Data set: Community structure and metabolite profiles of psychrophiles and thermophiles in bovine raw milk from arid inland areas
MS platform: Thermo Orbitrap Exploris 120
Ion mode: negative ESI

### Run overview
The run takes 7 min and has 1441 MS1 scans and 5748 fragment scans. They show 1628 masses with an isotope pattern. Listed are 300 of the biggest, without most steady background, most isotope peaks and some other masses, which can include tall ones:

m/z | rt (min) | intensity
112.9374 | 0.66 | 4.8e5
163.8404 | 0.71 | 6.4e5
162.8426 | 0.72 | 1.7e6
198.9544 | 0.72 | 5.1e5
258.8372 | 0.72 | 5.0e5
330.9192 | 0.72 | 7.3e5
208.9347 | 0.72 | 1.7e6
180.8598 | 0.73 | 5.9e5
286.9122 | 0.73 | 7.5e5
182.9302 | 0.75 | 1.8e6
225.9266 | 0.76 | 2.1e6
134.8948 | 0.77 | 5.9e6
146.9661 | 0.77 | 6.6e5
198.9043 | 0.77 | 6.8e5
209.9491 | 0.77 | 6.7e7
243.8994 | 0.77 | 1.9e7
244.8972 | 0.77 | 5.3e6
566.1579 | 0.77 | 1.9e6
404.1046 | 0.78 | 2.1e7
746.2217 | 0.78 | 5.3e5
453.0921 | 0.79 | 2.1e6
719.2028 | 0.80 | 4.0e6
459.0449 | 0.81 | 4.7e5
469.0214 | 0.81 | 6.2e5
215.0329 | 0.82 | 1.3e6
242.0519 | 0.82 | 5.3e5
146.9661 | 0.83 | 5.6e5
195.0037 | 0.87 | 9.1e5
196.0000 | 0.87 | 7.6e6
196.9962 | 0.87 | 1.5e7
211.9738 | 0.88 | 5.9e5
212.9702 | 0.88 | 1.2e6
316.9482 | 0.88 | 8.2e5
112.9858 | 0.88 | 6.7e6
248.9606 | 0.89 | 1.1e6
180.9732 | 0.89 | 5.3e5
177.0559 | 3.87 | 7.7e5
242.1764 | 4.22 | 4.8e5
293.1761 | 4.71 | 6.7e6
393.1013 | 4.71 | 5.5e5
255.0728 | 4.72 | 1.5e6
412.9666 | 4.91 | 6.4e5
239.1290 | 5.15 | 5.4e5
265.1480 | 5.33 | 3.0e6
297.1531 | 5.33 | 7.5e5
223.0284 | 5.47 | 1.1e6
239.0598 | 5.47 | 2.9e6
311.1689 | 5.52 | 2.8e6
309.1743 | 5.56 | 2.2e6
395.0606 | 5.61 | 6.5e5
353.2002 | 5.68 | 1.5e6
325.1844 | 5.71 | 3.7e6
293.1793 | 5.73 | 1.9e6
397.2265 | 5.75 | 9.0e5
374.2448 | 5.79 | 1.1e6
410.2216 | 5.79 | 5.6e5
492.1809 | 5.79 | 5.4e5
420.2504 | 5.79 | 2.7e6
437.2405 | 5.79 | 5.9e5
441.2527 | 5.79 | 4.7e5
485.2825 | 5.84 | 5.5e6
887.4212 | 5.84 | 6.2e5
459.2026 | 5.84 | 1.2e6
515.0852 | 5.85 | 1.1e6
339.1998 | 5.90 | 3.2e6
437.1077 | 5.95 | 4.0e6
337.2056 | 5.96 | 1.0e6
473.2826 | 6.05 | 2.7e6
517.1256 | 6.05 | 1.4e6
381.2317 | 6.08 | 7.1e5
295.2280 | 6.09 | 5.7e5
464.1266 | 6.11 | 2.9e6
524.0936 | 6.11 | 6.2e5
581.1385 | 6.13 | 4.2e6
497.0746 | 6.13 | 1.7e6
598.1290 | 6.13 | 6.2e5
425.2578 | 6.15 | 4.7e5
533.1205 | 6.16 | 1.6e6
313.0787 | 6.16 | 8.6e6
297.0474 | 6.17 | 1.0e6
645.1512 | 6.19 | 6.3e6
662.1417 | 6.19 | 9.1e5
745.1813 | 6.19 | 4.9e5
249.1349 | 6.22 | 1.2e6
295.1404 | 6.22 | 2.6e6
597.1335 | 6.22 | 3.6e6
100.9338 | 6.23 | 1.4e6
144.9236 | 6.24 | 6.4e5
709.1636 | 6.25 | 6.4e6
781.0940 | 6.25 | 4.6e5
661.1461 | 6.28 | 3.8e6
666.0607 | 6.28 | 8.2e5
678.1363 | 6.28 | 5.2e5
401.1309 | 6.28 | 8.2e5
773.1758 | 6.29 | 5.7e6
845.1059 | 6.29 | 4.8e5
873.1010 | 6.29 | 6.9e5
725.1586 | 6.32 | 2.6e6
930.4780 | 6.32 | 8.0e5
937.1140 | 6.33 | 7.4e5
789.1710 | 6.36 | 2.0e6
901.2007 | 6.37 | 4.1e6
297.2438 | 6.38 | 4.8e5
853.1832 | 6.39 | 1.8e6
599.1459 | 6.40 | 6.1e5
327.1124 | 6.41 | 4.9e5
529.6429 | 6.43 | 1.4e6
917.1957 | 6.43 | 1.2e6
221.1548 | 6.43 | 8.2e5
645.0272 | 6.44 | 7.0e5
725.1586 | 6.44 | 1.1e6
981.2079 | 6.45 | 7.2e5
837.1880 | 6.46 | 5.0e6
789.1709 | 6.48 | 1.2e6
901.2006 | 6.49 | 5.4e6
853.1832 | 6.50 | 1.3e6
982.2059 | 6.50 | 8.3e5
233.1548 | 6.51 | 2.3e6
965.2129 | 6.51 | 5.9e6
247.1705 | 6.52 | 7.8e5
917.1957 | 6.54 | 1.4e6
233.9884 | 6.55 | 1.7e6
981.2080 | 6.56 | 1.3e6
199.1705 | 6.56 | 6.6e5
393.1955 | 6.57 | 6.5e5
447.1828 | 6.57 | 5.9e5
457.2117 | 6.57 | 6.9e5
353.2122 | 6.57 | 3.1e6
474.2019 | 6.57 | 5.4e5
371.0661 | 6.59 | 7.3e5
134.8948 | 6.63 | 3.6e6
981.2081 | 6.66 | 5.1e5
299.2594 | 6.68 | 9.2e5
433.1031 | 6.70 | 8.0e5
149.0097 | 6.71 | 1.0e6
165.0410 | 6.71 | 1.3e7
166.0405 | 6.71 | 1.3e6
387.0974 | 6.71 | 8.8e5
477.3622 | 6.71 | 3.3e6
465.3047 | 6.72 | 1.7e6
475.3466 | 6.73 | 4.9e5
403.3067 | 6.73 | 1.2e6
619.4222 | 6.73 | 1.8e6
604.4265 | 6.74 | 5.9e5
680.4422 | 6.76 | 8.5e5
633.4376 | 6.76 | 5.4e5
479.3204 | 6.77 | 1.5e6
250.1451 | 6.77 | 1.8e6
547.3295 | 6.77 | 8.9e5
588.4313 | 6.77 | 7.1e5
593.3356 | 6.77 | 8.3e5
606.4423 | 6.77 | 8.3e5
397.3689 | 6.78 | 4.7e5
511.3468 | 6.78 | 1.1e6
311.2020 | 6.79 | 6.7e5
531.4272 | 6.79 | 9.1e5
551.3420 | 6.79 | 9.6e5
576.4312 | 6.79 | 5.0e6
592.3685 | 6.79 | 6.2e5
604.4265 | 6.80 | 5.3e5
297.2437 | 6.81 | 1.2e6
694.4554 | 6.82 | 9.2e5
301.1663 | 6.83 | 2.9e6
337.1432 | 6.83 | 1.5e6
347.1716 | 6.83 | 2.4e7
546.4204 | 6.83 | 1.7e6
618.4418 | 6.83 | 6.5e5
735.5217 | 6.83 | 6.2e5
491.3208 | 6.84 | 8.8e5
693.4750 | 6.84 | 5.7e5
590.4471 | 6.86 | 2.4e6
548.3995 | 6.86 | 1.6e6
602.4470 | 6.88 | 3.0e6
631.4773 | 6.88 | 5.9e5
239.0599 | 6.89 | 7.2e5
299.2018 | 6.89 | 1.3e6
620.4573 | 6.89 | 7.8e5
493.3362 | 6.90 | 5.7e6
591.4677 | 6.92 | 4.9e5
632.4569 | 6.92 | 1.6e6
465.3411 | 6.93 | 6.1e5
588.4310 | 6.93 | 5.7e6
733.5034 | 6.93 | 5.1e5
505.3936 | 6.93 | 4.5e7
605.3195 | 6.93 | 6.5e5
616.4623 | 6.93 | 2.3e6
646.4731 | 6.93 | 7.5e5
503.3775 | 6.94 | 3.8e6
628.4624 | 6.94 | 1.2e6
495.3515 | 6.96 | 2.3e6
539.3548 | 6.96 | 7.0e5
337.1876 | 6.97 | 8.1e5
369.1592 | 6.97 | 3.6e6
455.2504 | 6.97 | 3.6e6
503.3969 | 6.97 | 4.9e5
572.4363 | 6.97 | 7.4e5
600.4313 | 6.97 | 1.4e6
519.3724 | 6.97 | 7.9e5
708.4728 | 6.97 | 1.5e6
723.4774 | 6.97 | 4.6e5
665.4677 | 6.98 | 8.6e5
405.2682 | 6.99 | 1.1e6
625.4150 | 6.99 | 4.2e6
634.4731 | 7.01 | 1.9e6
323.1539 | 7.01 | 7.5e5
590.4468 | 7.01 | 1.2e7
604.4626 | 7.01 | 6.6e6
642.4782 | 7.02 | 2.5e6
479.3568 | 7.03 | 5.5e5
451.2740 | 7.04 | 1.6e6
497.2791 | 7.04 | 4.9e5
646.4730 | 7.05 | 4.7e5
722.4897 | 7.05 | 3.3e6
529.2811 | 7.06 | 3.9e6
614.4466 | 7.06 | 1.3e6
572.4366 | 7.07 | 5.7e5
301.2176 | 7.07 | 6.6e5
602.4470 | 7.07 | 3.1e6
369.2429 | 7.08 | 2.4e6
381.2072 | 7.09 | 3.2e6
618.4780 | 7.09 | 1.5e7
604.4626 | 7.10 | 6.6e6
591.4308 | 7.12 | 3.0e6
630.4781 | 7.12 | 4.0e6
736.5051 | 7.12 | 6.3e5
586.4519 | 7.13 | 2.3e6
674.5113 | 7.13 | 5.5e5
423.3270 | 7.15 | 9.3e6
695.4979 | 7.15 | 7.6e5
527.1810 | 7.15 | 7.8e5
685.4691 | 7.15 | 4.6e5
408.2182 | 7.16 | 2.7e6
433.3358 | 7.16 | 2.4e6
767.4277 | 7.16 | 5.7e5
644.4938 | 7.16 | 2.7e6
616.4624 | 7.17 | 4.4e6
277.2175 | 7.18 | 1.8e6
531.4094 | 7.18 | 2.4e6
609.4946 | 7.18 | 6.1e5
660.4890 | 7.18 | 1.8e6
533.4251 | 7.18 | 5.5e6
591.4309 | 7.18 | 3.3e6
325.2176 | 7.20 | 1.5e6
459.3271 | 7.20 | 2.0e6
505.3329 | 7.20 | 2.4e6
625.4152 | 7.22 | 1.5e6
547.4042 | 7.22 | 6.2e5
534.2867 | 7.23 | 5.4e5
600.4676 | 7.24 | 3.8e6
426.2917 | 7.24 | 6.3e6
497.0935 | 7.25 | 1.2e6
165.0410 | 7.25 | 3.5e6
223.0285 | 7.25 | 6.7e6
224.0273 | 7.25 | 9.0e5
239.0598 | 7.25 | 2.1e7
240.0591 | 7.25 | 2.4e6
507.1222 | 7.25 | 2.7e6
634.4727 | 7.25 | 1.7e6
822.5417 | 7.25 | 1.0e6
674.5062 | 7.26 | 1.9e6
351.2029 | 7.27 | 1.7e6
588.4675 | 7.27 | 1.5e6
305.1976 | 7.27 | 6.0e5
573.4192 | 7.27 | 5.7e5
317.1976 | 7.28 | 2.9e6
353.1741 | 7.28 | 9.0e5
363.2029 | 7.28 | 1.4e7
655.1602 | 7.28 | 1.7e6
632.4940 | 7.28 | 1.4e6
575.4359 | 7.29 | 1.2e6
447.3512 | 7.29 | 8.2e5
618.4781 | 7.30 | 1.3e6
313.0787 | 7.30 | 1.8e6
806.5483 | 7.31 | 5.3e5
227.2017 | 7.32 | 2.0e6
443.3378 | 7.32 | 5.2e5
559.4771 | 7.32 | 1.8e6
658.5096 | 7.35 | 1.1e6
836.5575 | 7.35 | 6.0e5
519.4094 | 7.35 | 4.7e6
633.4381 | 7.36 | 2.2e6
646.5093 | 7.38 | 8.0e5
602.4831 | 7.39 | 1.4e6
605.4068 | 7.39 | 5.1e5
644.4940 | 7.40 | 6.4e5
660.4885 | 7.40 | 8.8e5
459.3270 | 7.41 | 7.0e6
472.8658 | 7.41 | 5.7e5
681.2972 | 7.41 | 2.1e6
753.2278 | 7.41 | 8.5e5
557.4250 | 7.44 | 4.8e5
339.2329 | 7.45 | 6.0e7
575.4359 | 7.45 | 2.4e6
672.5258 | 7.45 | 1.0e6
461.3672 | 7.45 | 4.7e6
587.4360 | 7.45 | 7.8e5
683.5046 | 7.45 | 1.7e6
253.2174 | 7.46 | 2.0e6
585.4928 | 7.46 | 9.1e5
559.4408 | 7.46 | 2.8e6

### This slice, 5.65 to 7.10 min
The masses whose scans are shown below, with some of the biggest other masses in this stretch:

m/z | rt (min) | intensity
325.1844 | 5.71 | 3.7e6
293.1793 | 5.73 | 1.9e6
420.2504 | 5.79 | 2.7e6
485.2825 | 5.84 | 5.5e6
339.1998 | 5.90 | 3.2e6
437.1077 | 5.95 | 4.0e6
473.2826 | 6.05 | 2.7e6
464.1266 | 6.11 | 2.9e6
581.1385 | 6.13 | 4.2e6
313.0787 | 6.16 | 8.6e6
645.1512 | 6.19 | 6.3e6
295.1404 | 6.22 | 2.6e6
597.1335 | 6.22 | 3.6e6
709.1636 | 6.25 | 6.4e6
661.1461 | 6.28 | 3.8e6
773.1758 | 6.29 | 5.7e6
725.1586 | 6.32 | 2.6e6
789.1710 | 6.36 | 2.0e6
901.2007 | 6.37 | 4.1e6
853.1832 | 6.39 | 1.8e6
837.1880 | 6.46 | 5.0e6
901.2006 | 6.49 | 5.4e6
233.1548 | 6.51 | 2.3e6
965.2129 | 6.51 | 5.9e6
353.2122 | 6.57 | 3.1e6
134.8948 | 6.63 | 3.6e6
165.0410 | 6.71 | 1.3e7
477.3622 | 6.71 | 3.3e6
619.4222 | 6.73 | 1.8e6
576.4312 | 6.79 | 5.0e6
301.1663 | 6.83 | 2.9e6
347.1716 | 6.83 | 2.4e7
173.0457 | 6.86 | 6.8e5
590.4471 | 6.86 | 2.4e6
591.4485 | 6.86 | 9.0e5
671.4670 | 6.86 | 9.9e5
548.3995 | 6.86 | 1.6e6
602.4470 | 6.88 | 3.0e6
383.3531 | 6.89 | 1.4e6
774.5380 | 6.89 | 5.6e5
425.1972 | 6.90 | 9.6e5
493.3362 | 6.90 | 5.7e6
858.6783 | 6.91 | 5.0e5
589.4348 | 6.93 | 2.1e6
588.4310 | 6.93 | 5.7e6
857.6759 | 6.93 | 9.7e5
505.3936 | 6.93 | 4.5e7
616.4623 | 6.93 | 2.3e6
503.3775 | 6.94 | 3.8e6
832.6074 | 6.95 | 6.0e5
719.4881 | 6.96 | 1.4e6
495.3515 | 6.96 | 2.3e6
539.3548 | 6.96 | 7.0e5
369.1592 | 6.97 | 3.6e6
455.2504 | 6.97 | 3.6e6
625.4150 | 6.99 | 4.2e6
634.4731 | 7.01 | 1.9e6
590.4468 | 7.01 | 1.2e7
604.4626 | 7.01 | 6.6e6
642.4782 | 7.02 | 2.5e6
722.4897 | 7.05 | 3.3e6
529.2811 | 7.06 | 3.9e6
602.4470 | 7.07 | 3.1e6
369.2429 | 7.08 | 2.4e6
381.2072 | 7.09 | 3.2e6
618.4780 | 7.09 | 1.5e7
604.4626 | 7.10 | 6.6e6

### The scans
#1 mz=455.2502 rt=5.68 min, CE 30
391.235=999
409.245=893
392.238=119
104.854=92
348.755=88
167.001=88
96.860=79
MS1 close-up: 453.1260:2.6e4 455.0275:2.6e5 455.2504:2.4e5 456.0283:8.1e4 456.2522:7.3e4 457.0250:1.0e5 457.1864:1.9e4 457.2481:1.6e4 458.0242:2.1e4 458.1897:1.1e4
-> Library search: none. Formula: undetermined. Neutral losses: CH2O2 to 409.245, CH2O2 + H2O to 391.235. The spectrum may be mixed.

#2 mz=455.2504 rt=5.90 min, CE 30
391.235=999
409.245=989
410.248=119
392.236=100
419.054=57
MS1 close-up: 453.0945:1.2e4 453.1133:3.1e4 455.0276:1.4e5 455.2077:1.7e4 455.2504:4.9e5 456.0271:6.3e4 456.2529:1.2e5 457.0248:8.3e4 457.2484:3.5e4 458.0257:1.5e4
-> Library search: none. Formula: undetermined. Neutral losses: CH2O2 to 409.245, CH2O2 + H2O to 391.235.

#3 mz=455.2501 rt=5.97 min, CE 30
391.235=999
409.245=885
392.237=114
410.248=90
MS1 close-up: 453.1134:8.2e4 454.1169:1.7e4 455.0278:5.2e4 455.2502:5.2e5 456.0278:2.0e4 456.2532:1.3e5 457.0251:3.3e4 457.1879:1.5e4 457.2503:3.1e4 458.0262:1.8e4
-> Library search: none. Formula: undetermined. Neutral losses: CH2O2 to 409.245, CH2O2 + H2O to 391.235.

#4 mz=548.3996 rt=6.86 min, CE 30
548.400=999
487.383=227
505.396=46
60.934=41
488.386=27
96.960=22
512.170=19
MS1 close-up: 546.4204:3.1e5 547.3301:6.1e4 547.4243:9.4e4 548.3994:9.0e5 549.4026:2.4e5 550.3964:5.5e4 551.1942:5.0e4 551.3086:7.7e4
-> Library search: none. Formula candidates: C29H58NO6S- 0.27.

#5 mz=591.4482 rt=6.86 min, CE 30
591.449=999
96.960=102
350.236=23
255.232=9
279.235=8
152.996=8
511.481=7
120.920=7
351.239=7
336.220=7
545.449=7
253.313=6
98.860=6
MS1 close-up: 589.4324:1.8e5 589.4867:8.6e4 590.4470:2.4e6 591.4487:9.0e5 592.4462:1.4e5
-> Tentative composition C32H64NO6S-. What was isolated is the M+1 isotope of that ion. Estimated probability 0.85.

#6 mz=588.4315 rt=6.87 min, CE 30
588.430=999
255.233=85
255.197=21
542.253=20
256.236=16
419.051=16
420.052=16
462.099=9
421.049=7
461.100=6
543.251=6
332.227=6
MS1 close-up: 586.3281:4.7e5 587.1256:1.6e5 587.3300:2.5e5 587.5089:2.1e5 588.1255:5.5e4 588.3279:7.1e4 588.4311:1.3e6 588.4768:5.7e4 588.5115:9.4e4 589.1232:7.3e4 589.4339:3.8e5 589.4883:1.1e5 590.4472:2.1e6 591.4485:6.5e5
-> Likely formula C32H63NO6S ([M-H]-, ion C32H62NO6S-). Estimated probability 0.94. Class: Fatty Acyls.
Peak formulas, by exact mass:
588.430 precursor
332.227 C17H34NO3S-
255.233 C16H31O2-
255.197 C15H27O3-

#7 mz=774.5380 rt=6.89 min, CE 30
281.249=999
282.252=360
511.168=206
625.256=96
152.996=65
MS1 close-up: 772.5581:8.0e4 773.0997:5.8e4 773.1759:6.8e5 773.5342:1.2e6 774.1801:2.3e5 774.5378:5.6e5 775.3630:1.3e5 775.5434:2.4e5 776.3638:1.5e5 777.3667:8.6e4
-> Ion formula C42H78O10P-; adduct and structure open. Estimated probability 0.91. Class: Glycerophospholipids. What was isolated is the M+1 isotope of that ion.

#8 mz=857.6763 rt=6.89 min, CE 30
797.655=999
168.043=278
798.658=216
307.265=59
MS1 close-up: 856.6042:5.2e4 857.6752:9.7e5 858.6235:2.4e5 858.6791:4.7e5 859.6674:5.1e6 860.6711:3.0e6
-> [M+HCOO]- of SM 42:2;O2, C47H93N2O6P (rule-based lipid annotation).
Peak formulas, by exact mass:
797.655 C46H90N2O6P- loss of C2H4O2
307.265 C20H35O2-
168.043 C4H11NO4P-

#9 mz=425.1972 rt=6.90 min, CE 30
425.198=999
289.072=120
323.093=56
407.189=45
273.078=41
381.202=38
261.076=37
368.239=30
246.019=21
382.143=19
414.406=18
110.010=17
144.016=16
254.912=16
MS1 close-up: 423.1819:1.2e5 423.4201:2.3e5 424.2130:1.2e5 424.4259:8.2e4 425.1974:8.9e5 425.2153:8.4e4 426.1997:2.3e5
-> Ion formula C25H29O6-; adduct and structure open. Estimated probability 0.99.
Peak formulas, by exact mass:
425.198 precursor
407.189 C25H27O5- loss of H2O
382.143 C22H22O6-•
323.093 C19H15O5-
289.072 C15H13O6-
273.078 C15H13O5-
261.076 C14H13O5-

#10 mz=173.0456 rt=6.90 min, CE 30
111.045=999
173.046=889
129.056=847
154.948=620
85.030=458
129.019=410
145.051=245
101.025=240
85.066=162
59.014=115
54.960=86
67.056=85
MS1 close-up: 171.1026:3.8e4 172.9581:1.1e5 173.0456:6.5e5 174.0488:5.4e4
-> Likely formula C7H10O5 ([M-H]-, ion C7H9O5-). Estimated probability 0.99.
Peak formulas, by exact mass:
173.046 precursor
145.051 C6H9O4- loss of CO
129.056 C6H9O3- loss of CO2
129.019 C5H5O4- loss of C2H4O
111.045 C6H7O2- loss of CH2O3
101.025 C4H5O3- loss of C3H4O2
85.066 C5H9O- loss of C2O4
85.030 C4H5O2- loss of C3H4O3
67.056 C5H7-
59.014 C2H3O2-
Possible structures for C7H10O5 [M-H]- (probability):
2-Oxoheptanedioic acid, O=C(O)CCCCC(=O)C(=O)O, p=0.30
C=C(C(=O)O)C(O)CCC(=O)O (in silico), p=0.05
2-(2-oxoethyl)pentanedioic acid, O=CCC(CCC(=O)O)C(=O)O, p=0.04
O=C(O)CCC1OC(=O)CC1O (in silico), p=0.03
something else, p=0.58

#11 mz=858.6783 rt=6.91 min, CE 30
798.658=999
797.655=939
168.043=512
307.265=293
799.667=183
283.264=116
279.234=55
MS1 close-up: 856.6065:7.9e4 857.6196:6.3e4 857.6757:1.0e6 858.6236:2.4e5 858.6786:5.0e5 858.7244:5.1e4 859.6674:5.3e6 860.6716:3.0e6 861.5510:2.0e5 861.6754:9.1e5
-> Likely formula C47H93N2O6P ([M+HCOO]-, ion C48H94N2O8P-). Estimated probability 0.81. Class: Sphingolipids. What was isolated is the M+1 isotope of that ion.

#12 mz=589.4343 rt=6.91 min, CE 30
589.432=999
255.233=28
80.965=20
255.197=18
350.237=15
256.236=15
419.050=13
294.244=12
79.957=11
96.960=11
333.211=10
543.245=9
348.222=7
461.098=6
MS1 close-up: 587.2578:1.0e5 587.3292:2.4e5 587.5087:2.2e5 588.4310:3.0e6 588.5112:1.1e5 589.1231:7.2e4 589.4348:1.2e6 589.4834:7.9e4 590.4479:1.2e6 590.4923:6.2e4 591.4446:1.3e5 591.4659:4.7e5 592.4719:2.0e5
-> Likely formula C32H63NO6S ([M-H]-, ion C32H62NO6S-). What was isolated is the M+1 isotope of that ion. Estimated probability 0.77.

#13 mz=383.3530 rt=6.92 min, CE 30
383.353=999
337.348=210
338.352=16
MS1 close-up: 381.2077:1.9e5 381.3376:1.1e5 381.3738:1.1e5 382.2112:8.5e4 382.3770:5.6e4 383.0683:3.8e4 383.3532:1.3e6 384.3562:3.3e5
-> Ion formula C24H47O3-; adduct and structure open. Estimated probability 1.00. Class: Fatty Acyls.
Peak formulas, by exact mass:
383.353 precursor
337.348 C23H45O- loss of CH2O2

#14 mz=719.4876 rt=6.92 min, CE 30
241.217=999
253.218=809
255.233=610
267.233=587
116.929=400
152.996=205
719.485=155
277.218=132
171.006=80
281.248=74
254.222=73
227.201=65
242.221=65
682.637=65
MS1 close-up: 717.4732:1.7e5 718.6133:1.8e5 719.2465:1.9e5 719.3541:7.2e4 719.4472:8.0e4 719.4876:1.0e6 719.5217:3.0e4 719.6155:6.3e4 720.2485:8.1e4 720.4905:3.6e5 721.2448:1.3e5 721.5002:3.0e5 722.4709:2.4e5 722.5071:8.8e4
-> Level 3: PG 32:1 | C38H73O10P | [M-H]-.
Peak formulas, by exact mass:
719.485 precursor
281.248 C18H33O2-
277.218 C18H29O2-
267.233 C17H31O2-
255.233 C16H31O2-
253.218 C16H29O2-
241.217 C15H29O2-
171.006 C3H8O6P-
152.996 C3H6O5P-

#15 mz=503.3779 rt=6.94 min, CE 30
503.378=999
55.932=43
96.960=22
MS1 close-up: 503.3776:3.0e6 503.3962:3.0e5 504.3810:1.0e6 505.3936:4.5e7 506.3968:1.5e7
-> Tentative composition C31H51O5-. This scan alone may not settle the call.

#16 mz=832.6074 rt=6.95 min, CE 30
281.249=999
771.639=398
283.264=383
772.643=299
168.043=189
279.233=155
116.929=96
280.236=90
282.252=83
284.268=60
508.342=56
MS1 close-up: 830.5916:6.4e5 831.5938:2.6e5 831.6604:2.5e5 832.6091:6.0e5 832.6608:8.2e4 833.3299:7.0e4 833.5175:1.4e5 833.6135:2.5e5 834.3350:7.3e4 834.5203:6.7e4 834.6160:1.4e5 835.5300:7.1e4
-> [M+HCOO]- of PC 36:1, C44H86NO8P. Estimated probability 0.98.
Peak formulas, by exact mass:
508.342 C25H51NO7P-
283.264 C18H35O2-
281.249 C18H33O2-
279.233 C18H31O2-
168.043 C4H11NO4P-

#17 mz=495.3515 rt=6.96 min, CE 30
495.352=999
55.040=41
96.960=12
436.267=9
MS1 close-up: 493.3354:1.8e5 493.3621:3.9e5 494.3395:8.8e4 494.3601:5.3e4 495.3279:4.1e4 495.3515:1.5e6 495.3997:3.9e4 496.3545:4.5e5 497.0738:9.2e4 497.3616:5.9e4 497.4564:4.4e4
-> Tentative composition C29H51O4S-.

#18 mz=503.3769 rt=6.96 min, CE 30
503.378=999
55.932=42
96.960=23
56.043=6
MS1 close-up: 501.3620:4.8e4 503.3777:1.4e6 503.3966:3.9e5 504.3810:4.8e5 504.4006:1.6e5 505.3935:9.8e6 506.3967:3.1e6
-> Tentative composition C31H51O5-. This scan alone may not settle the call.

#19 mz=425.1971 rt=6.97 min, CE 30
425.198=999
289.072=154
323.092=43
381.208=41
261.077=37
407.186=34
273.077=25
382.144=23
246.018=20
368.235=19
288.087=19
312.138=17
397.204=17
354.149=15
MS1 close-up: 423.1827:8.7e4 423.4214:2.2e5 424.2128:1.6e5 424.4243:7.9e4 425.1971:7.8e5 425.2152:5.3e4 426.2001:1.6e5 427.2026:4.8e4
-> Ion formula C25H29O6-; adduct and structure open. Estimated probability 1.00.
Peak formulas, by exact mass:
425.198 precursor
407.186 C25H27O5- loss of H2O
397.204 C24H29O5- loss of CO
382.144 C22H22O6-•
381.208 C24H29O4- loss of CO2
354.149 C21H22O5-•
323.092 C19H15O5-
312.138 C19H20O4-•
289.072 C15H13O6-
273.077 C15H13O5-
261.077 C14H13O5-

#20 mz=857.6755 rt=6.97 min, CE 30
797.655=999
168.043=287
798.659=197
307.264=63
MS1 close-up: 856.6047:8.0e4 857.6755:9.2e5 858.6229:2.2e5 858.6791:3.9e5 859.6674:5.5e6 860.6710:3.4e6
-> SM 42:2;O2, C47H93N2O6P, [M+HCOO]-; sphingomyelin by its class-specific fragments.
Peak formulas, by exact mass:
797.655 C46H90N2O6P- loss of C2H4O2
307.264 C20H35O2-
168.043 C4H11NO4P-

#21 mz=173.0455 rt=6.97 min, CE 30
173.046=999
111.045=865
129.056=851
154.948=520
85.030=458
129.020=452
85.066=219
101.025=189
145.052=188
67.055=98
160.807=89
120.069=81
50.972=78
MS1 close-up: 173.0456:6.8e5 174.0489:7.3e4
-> Likely formula C7H10O5 ([M-H]-, ion C7H9O5-). Estimated probability 0.98.
Peak formulas, by exact mass:
173.046 precursor
145.052 C6H9O4- loss of CO
129.056 C6H9O3- loss of CO2
129.020 C5H5O4- loss of C2H4O
111.045 C6H7O2- loss of CH2O3
101.025 C4H5O3- loss of C3H4O2
85.066 C5H9O- loss of C2O4
85.030 C4H5O2- loss of C3H4O3
67.055 C5H7-
Possible structures for C7H10O5 [M-H]- (probability):
2-Oxoheptanedioic acid, O=C(O)CCCCC(=O)C(=O)O, p=0.30
C=C(C(=O)O)C(O)CCC(=O)O (in silico), p=0.05
2-(2-oxoethyl)pentanedioic acid, O=CCC(CCC(=O)O)C(=O)O, p=0.04
O=C(O)CCC1OC(=O)CC1O (in silico), p=0.03
something else, p=0.58

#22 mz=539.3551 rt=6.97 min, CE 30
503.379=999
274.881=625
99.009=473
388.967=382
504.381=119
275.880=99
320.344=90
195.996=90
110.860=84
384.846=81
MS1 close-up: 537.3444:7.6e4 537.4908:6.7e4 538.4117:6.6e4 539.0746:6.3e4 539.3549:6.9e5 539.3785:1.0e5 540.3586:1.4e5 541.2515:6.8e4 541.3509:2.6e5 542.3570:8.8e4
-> Tentative composition C31H52ClO5-. This ion alone may not settle the call.

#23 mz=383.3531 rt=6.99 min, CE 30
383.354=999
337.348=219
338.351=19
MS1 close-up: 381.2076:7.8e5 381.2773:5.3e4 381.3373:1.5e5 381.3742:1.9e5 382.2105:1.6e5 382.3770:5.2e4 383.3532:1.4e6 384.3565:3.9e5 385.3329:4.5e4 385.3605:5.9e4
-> Ion formula C24H47O3-; adduct and structure open. Estimated probability 1.00. Class: Fatty Acyls.
Peak formulas, by exact mass:
383.354 precursor
337.348 C23H45O- loss of CH2O2

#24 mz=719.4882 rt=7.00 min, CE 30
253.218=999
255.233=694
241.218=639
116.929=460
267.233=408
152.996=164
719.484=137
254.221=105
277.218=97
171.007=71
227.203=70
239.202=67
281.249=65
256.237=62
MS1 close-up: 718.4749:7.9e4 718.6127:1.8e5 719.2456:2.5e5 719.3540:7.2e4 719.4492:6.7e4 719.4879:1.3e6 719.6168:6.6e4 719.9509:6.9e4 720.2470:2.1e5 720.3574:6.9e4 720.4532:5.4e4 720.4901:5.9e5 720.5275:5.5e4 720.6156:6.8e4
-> Fragments are those of a phosphatidylglycerol (or its isomer BMP). Mass fits PG 32:1, C38H73O10P, as [M-H]-.
Peak formulas, by exact mass:
719.484 precursor
281.249 C18H33O2-
277.218 C18H29O2-
267.233 C17H31O2-
255.233 C16H31O2-
253.218 C16H29O2-
241.218 C15H29O2-
239.202 C15H27O2-
227.203 C14H27O2-
171.007 C3H8O6P-
152.996 C3H6O5P-

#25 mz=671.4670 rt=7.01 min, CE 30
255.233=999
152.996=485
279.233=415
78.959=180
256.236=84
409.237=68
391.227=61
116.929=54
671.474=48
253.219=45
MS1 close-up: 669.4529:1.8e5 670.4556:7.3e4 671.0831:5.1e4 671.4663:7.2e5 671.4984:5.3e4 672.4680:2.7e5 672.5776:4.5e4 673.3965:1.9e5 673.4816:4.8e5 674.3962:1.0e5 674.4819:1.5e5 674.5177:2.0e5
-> phosphatidic acid; PA 16:0_18:2; C37H69O8P; [M-H]-. Chain lengths come from the fragments; sn-positions and double-bond positions are open.
Peak formulas, by exact mass:
671.474 precursor
409.237 C19H38O7P-
391.227 C19H36O6P-
279.233 C18H31O2-
255.233 C16H31O2-
152.996 C3H6O5P-
78.959 O3P-

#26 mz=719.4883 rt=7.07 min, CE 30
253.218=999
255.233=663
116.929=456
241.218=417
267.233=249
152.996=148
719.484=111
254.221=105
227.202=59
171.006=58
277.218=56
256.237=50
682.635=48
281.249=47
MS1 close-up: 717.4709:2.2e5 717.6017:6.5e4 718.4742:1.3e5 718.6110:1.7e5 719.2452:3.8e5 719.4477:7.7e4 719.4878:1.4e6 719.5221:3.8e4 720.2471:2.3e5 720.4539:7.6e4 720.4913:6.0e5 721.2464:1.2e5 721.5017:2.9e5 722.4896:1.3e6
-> Level 3: PG 32:1 | C38H73O10P | [M-H]-.
Peak formulas, by exact mass:
719.484 precursor
281.249 C18H33O2-
277.218 C18H29O2-
267.233 C17H31O2-
255.233 C16H31O2-
253.218 C16H29O2-
241.218 C15H29O2-
227.202 C14H27O2-
171.006 C3H8O6P-
152.996 C3H6O5P-

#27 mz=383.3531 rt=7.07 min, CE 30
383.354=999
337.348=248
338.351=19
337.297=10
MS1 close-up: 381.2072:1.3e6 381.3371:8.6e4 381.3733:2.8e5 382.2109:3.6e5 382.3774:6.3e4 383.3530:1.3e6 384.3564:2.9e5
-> Ion formula C24H47O3-; adduct and structure open. Estimated probability 1.00. Class: Fatty Acyls.
Peak formulas, by exact mass:
383.354 precursor
337.348 C23H45O- loss of CH2O2

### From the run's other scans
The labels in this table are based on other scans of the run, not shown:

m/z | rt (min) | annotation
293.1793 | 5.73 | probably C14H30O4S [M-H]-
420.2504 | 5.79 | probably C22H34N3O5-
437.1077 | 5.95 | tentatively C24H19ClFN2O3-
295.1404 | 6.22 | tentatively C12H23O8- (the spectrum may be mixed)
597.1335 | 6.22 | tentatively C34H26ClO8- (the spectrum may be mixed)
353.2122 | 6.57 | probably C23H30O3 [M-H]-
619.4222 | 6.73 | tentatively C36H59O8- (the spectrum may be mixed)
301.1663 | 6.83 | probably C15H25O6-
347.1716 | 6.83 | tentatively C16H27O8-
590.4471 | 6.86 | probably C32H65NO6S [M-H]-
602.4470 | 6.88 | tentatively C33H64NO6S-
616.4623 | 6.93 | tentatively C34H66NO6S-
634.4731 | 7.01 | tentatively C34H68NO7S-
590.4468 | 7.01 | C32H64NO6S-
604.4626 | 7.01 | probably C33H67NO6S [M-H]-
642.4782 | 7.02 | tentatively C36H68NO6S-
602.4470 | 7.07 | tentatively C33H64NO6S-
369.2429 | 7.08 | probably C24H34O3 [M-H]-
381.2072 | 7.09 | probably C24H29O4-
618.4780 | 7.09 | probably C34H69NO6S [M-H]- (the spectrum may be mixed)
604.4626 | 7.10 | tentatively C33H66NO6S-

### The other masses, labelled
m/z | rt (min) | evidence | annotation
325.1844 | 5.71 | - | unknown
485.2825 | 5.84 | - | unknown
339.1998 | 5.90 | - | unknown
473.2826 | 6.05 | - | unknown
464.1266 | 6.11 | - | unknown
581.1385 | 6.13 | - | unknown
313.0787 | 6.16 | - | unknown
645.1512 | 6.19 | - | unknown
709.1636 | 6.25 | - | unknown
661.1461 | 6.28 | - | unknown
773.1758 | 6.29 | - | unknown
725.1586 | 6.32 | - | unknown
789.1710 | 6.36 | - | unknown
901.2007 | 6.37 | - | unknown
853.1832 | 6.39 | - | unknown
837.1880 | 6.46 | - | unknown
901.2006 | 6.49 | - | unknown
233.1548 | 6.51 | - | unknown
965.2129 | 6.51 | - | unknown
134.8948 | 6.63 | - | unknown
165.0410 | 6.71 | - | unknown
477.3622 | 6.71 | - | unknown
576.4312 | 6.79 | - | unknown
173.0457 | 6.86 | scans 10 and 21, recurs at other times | probably C7H10O5 [M-H]- (perhaps background, or a peak's tail)
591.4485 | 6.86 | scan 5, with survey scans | probably an isotope peak of 590.4471
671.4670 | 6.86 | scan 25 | PA 16:0_18:2, C37H69O8P [M-H]-
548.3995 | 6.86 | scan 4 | unknown
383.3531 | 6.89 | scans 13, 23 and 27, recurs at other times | C24H47O3- (perhaps background, or a peak's tail)
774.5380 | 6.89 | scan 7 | perhaps an isotope peak of C42H78O10P-
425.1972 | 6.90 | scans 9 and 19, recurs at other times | C25H29O6- (perhaps background, or a peak's tail)
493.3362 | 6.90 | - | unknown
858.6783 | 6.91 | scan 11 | perhaps an isotope peak of C48H94N2O8P-
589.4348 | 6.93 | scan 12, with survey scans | probably an isotope peak of 588.4310
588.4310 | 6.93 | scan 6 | probably C32H63NO6S [M-H]-
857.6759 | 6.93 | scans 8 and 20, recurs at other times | SM 42:2;O2, C47H93N2O6P [M+HCOO]- (perhaps background, or a peak's tail)
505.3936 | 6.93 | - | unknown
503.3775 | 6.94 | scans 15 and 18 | tentatively C31H51O5-
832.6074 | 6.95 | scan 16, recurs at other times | PC 36:1, C44H86NO8P [M+HCOO]- (perhaps background, or a peak's tail)
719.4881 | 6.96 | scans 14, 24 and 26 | PG 32:1 or its isomer BMP, C38H73O10P [M-H]-
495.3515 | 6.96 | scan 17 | tentatively C29H51O4S-
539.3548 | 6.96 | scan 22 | tentatively C31H52ClO5-
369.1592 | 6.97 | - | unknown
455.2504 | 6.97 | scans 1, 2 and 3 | unknown
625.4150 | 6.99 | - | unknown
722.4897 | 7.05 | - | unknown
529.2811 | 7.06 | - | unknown